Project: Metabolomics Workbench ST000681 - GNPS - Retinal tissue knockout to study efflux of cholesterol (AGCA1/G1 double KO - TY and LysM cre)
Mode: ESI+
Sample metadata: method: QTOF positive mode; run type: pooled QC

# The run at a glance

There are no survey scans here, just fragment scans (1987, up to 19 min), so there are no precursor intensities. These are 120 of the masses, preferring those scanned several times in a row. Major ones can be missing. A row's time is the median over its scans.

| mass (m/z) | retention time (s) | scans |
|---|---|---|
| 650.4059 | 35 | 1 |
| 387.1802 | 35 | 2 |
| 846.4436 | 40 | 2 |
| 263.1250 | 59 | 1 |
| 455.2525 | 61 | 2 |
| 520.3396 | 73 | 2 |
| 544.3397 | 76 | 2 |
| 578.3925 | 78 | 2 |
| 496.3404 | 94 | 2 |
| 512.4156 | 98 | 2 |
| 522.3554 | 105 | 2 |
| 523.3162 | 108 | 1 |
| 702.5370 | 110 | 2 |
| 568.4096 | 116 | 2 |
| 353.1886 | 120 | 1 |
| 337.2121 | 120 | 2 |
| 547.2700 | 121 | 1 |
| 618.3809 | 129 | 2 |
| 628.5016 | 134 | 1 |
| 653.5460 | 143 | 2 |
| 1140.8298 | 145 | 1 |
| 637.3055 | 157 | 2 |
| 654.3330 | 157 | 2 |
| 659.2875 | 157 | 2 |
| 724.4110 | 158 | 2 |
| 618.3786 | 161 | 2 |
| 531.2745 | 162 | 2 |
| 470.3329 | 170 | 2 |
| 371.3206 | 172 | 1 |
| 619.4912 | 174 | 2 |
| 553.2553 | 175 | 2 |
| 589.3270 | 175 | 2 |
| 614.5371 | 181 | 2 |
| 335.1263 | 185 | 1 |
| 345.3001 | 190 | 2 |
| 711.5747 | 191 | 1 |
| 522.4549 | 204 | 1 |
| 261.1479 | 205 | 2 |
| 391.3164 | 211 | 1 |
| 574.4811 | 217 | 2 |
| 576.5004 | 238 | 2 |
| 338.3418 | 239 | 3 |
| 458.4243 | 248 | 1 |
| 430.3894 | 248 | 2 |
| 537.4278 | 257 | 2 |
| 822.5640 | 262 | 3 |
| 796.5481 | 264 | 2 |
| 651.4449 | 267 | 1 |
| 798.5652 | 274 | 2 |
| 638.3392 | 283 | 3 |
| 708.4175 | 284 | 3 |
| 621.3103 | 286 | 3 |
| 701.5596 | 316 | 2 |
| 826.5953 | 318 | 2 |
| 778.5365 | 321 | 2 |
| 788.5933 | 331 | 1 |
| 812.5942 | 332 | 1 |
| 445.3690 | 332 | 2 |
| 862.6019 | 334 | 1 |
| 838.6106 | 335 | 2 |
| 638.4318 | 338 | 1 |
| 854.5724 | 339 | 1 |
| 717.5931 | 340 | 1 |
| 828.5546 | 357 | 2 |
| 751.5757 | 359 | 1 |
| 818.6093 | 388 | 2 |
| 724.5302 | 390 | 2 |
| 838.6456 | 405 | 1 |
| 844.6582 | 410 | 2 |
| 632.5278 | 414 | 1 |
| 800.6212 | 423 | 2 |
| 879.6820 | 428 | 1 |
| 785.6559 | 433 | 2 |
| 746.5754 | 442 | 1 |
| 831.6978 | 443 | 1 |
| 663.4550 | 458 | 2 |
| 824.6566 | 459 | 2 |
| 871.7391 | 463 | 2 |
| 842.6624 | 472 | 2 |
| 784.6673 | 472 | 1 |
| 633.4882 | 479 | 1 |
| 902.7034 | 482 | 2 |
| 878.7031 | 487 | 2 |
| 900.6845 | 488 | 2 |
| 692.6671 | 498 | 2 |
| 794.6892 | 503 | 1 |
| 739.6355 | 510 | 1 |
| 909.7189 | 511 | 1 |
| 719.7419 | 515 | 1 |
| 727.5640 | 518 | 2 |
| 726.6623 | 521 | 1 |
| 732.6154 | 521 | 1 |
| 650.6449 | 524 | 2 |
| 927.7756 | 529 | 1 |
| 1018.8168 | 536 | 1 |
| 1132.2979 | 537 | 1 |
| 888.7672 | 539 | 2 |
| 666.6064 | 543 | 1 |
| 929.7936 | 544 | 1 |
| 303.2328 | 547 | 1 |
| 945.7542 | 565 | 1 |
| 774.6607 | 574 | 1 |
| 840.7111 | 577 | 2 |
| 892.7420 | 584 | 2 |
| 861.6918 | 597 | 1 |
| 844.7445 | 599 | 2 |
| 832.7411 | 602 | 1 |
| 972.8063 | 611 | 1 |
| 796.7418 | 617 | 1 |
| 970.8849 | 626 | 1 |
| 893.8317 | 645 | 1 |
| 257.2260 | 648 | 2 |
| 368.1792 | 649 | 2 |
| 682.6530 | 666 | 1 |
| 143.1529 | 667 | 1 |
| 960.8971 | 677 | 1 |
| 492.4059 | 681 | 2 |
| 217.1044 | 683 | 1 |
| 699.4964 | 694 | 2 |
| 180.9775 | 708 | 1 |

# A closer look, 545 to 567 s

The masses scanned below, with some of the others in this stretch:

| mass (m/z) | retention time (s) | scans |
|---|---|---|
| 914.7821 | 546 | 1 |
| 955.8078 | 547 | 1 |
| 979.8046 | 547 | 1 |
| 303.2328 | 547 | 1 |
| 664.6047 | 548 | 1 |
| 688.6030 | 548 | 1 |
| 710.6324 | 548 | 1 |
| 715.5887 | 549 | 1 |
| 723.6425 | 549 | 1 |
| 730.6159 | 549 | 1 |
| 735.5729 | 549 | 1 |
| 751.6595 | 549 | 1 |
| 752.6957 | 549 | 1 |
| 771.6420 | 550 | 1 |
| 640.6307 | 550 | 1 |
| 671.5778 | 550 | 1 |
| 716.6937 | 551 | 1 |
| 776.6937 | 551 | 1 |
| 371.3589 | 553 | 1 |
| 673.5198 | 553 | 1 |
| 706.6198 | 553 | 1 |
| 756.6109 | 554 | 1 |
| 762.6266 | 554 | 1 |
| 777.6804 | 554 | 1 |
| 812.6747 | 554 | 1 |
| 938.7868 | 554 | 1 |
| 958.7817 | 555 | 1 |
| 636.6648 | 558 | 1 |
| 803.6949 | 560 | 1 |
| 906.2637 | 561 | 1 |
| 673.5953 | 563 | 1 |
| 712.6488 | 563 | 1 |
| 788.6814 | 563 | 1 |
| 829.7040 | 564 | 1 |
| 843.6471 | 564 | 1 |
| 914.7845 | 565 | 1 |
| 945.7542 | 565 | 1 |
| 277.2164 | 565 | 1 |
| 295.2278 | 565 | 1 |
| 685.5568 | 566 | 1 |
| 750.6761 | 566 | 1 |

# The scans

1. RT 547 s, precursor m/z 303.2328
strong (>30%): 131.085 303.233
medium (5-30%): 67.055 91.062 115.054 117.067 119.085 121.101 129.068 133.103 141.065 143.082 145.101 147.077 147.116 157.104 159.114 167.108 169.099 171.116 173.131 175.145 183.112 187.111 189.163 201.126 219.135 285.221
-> Ion formula C20H31O2+; adduct and structure open.
Annotated peaks: 67.055 C5H7+ | 115.054 C9H7+ | 119.085 C9H11+ | 121.101 C9H13+ | 131.085 C10H11+ | 145.101 C11H13+ | 147.116 C11H15+ | 171.116 C13H15+ | 173.131 C13H17+ | 187.111 C13H15O+ | 189.163 C14H21+ | 201.126 C14H17O+ | 285.221 C20H29O+ loss of H2O | 303.233 C20H31O2+ (precursor)

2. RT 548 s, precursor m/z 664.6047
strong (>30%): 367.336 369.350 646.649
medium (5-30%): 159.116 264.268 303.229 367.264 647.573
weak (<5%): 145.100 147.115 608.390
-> [M+NH4]+ of CE 18:3, C45H74O2 (rule-based lipid annotation).
Annotated peaks: 145.100 C11H13+ | 147.115 C11H15+ | 159.116 C12H15+ | 264.268 C18H34N+ | 303.229 C20H31O2+ | 367.264 C25H35O2+ | 367.336 C27H43+ | 369.350 C27H45+ | 647.573 C45H75O2+ loss of NH3

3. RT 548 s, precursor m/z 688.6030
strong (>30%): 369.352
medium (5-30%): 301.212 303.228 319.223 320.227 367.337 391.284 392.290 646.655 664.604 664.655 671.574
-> CE 20:5, C47H74O2, [M+NH4]+; cholesteryl ester by its class-specific fragments. Double-bond position and branching are not determined.
Annotated peaks: 367.337 C27H43+ | 369.352 C27H45+ | 671.574 C47H75O2+ loss of NH3

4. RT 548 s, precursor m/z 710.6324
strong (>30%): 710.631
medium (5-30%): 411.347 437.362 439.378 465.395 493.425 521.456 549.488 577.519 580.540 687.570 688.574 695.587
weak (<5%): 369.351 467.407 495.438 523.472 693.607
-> triacylglycerol; TG 40:1; C43H80O6; [M+NH4]+.
Annotated peaks: 369.351 C27H45+ | 411.347 C25H47O4+ | 437.362 C27H49O4+ | 439.378 C27H51O4+ | 465.395 C29H53O4+ | 467.407 C29H55O4+ | 493.425 C31H57O4+ | 495.438 C31H59O4+ | 521.456 C33H61O4+ | 523.472 C33H63O4+ | 549.488 C35H65O4+ | 577.519 C37H69O4+ | 693.607 C43H81O6+ loss of NH3 | 710.631 C43H84NO6+ (precursor)

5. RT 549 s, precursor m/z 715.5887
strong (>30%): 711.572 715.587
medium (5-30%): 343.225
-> Elutes with scan 4, and together they fit one molecule, C43H80O6, as [M+NH4]+ there and [M+Na]+ here. That would make the ion C43H80NaO6+.

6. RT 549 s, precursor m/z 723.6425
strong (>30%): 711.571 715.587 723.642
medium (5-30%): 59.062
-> Ion formula probably C47H83N2O3+. Another ion of the same compound would help confirm this. Some main peaks are unassigned, so the spectrum may be mixed.

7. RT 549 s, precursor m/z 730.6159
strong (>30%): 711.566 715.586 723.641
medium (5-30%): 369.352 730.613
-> Ion formula C49H80NO3+; adduct and structure open. A better scan would help confirm this. Some main peaks are unassigned, so the spectrum may be mixed.

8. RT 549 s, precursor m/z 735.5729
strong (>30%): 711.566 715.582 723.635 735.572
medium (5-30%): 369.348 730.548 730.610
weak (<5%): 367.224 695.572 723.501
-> Ion formula probably C49H76NaO3+. Another ion of the same compound would help confirm this.

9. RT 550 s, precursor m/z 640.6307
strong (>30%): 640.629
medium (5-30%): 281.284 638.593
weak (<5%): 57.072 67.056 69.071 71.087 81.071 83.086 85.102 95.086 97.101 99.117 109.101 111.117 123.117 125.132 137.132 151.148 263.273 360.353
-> Low-mass fragments fit 151.148 C11H19+, 137.132 C10H17+, 125.132 C9H17+, 123.117 C9H15+, 111.117 C8H15+, 109.101 C8H13+, 99.117 C7H15+, 97.101 C7H13+, 95.086 C7H11+, 85.102 C6H13+, 83.086 C6H11+, 81.071 C6H9+. Formula: undetermined. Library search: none.

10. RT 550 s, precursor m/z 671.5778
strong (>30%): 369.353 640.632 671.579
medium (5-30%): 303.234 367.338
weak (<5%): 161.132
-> Elutes with scan 3, and the two masses fit one molecule, C47H74O2, as [M+NH4]+ there and [M+H]+ here. The ion is then C47H75O2+.

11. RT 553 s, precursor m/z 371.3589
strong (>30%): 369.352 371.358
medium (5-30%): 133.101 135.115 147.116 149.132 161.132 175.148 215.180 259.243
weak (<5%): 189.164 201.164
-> Low-mass fragments fit 161.132 C12H17+, 149.132 C11H17+, 147.116 C11H15+, 133.101 C10H13+. Formula: undetermined. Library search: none.

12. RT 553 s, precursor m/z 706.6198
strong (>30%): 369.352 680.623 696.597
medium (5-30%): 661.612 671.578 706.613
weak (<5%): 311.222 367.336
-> Likely the lipid CE 20:4;O (C47H76O3, [M+NH4]+). Some main peaks are unassigned, so the spectrum may be mixed.

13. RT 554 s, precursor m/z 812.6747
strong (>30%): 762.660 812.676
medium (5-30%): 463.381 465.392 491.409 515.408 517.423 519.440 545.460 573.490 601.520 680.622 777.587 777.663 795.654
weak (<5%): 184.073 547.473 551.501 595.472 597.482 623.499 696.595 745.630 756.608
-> Ion formula probably C51H90NO6+.
Annotated peaks: 465.392 C29H53O4+ | 491.409 C31H55O4+ | 515.408 C33H55O4+ | 517.423 C33H57O4+ | 519.440 C33H59O4+ | 547.473 C35H63O4+ | 551.501 C35H67O4+ | 573.490 C37H65O4+ | 595.472 C39H63O4+ | 597.482 C39H65O4+ | 601.520 C39H69O4+ | 623.499 C41H67O4+ | 680.622 C42H82NO5+ | 696.595 C45H78NO4+ | 745.630 C47H85O6+ loss of C4H5N | 756.608 C47H82NO6+ loss of C4H8 | 762.660 C47H88NO6+ loss of C4H2 | 795.654 C51H87O6+ loss of NH3 | 812.676 C51H90NO6+ (precursor)

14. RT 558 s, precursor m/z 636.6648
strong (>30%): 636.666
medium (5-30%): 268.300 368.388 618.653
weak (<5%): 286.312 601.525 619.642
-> [M+H]+ of C42H85NO2; a weak lead is N-[(2S,3R)-3-hydroxyoctadecan-2-yl]tetracosanamide, CCCCCCCCCCCCCCCCCCCCCCCC(=O)NC(C)C(O)CCCCCCCCCCCCCCC or something close to it.
Annotated peaks: 268.300 C18H38N+ | 286.312 C18H40NO+ | 368.388 C24H50NO+ | 618.653 C42H84NO+ loss of H2O | 619.642 C42H83O2+ loss of NH3 | 636.666 C42H86NO2+ (precursor)

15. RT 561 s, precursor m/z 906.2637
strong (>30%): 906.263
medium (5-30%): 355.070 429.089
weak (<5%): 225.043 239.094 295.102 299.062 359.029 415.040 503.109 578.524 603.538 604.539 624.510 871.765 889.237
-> Likely siloxane background ion.

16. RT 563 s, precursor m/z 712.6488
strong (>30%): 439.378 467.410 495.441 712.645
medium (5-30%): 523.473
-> Level 3: TG 40:0 | C43H82O6 | [M+NH4]+. Sum composition; the individual chains are not resolved.
Annotated peaks: 439.378 C27H51O4+ | 467.410 C29H55O4+ | 495.441 C31H59O4+ | 523.473 C33H63O4+ | 712.645 C43H86NO6+ (precursor)

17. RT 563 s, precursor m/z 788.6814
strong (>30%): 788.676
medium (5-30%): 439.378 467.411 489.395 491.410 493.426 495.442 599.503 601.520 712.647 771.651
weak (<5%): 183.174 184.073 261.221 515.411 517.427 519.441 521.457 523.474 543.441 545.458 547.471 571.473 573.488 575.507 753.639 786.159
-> Ion formula C49H90NO6+; adduct and structure open.
Annotated peaks: 183.174 C12H23O+ | 261.221 C18H29O+ | 439.378 C27H51O4+ | 489.395 C31H53O4+ | 491.410 C31H55O4+ | 493.426 C31H57O4+ | 495.442 C31H59O4+ | 515.411 C33H55O4+ | 517.427 C33H57O4+ | 519.441 C33H59O4+ | 521.457 C33H61O4+ | 543.441 C35H59O4+ | 545.458 C35H61O4+ | 547.471 C35H63O4+ | 571.473 C37H63O4+ | 573.488 C37H65O4+ | 599.503 C39H67O4+ | 601.520 C39H69O4+ | 712.647 C43H86NO6+ loss of C6H4 | 753.639 C49H85O5+ loss of H2O + NH3 | 771.651 C49H87O6+ loss of NH3 | 788.676 C49H90NO6+ (precursor)

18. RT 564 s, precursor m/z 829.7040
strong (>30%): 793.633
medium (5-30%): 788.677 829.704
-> Ion formula C51H93N2O6+; adduct and structure open. Another ion of the same compound would help confirm this. Some main peaks are unassigned, so the spectrum may be mixed.

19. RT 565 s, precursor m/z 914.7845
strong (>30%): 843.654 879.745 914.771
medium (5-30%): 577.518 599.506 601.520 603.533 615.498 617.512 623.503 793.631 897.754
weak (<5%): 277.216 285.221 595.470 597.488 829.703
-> Ion formula C57H104NO7+; adduct and structure open. Class: Glycerolipids.
Annotated peaks: 277.216 C18H29O2+ | 285.221 C20H29O+ | 577.518 C37H69O4+ | 597.488 C39H65O4+ | 599.506 C39H67O4+ | 601.520 C39H69O4+ | 603.533 C39H71O4+ | 615.498 C39H67O5+ | 617.512 C39H69O5+ | 829.703 C56H93O4+ | 879.745 C57H99O6+ loss of H2O + NH3 | 897.754 C57H101O7+ loss of NH3 | 914.771 C57H104NO7+ (precursor)

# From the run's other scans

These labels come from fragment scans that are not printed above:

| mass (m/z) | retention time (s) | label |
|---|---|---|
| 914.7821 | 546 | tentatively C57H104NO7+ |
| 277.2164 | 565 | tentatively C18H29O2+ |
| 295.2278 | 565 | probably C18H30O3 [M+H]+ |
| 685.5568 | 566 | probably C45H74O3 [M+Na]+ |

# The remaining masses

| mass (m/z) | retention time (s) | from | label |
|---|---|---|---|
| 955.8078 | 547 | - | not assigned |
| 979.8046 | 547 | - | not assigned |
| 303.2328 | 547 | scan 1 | C20H31O2+ |
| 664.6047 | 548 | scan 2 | CE 18:3, C45H74O2 [M+NH4]+ |
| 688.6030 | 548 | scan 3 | CE 20:5, C47H74O2 [M+NH4]+ |
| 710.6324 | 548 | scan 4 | TG 40:1, C43H80O6 [M+NH4]+ |
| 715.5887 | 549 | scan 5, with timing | probably [M+Na]+ of the molecule that gives 710.6324 (TG 40:1) |
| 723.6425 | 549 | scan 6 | tentatively C47H83N2O3+ (the spectrum may be mixed) |
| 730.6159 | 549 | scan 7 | probably C49H80NO3+ (the spectrum may be mixed) |
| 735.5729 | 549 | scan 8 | tentatively C49H76NaO3+ |
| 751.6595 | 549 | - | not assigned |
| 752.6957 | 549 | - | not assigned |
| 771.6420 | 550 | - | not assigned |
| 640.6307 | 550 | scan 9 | not assigned |
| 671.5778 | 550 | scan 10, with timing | probably [M+H]+ of the molecule that gives 688.6030 (CE 20:5) |
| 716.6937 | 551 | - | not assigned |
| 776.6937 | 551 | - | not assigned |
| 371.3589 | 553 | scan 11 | not assigned |
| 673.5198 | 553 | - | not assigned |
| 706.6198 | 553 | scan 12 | likely CE 20:4;O, C47H76O3 [M+NH4]+ (the spectrum may be mixed) |
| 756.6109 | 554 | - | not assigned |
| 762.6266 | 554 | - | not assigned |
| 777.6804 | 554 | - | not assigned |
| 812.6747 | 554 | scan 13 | tentatively C51H90NO6+ |
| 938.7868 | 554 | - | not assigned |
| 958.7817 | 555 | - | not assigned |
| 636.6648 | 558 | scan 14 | tentatively N-[(2S,3R)-3-hydroxyoctadecan-2-yl]tetracosanamide or an isomer, C42H85NO2 [M+H]+ |
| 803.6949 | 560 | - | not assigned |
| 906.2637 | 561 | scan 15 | probably a siloxane background ion |
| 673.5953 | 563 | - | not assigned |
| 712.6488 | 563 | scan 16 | TG 40:0, C43H82O6 [M+NH4]+ |
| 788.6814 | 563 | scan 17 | C49H90NO6+ |
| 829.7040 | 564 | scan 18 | probably C51H93N2O6+ (the spectrum may be mixed) |
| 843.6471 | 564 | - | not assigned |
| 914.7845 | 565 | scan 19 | C57H104NO7+ |
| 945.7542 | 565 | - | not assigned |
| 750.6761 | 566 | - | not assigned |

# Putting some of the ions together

- At 548 s, 2 masses probably come from one molecule, CE 20:5 (C47H74O2): 688.6030 [M+NH4]+ and 671.5778 [M+H]+.
- At 548 s, 2 masses probably come from one molecule, TG 40:1 (C43H80O6): 710.6324 [M+NH4]+ and 715.5887 [M+Na]+.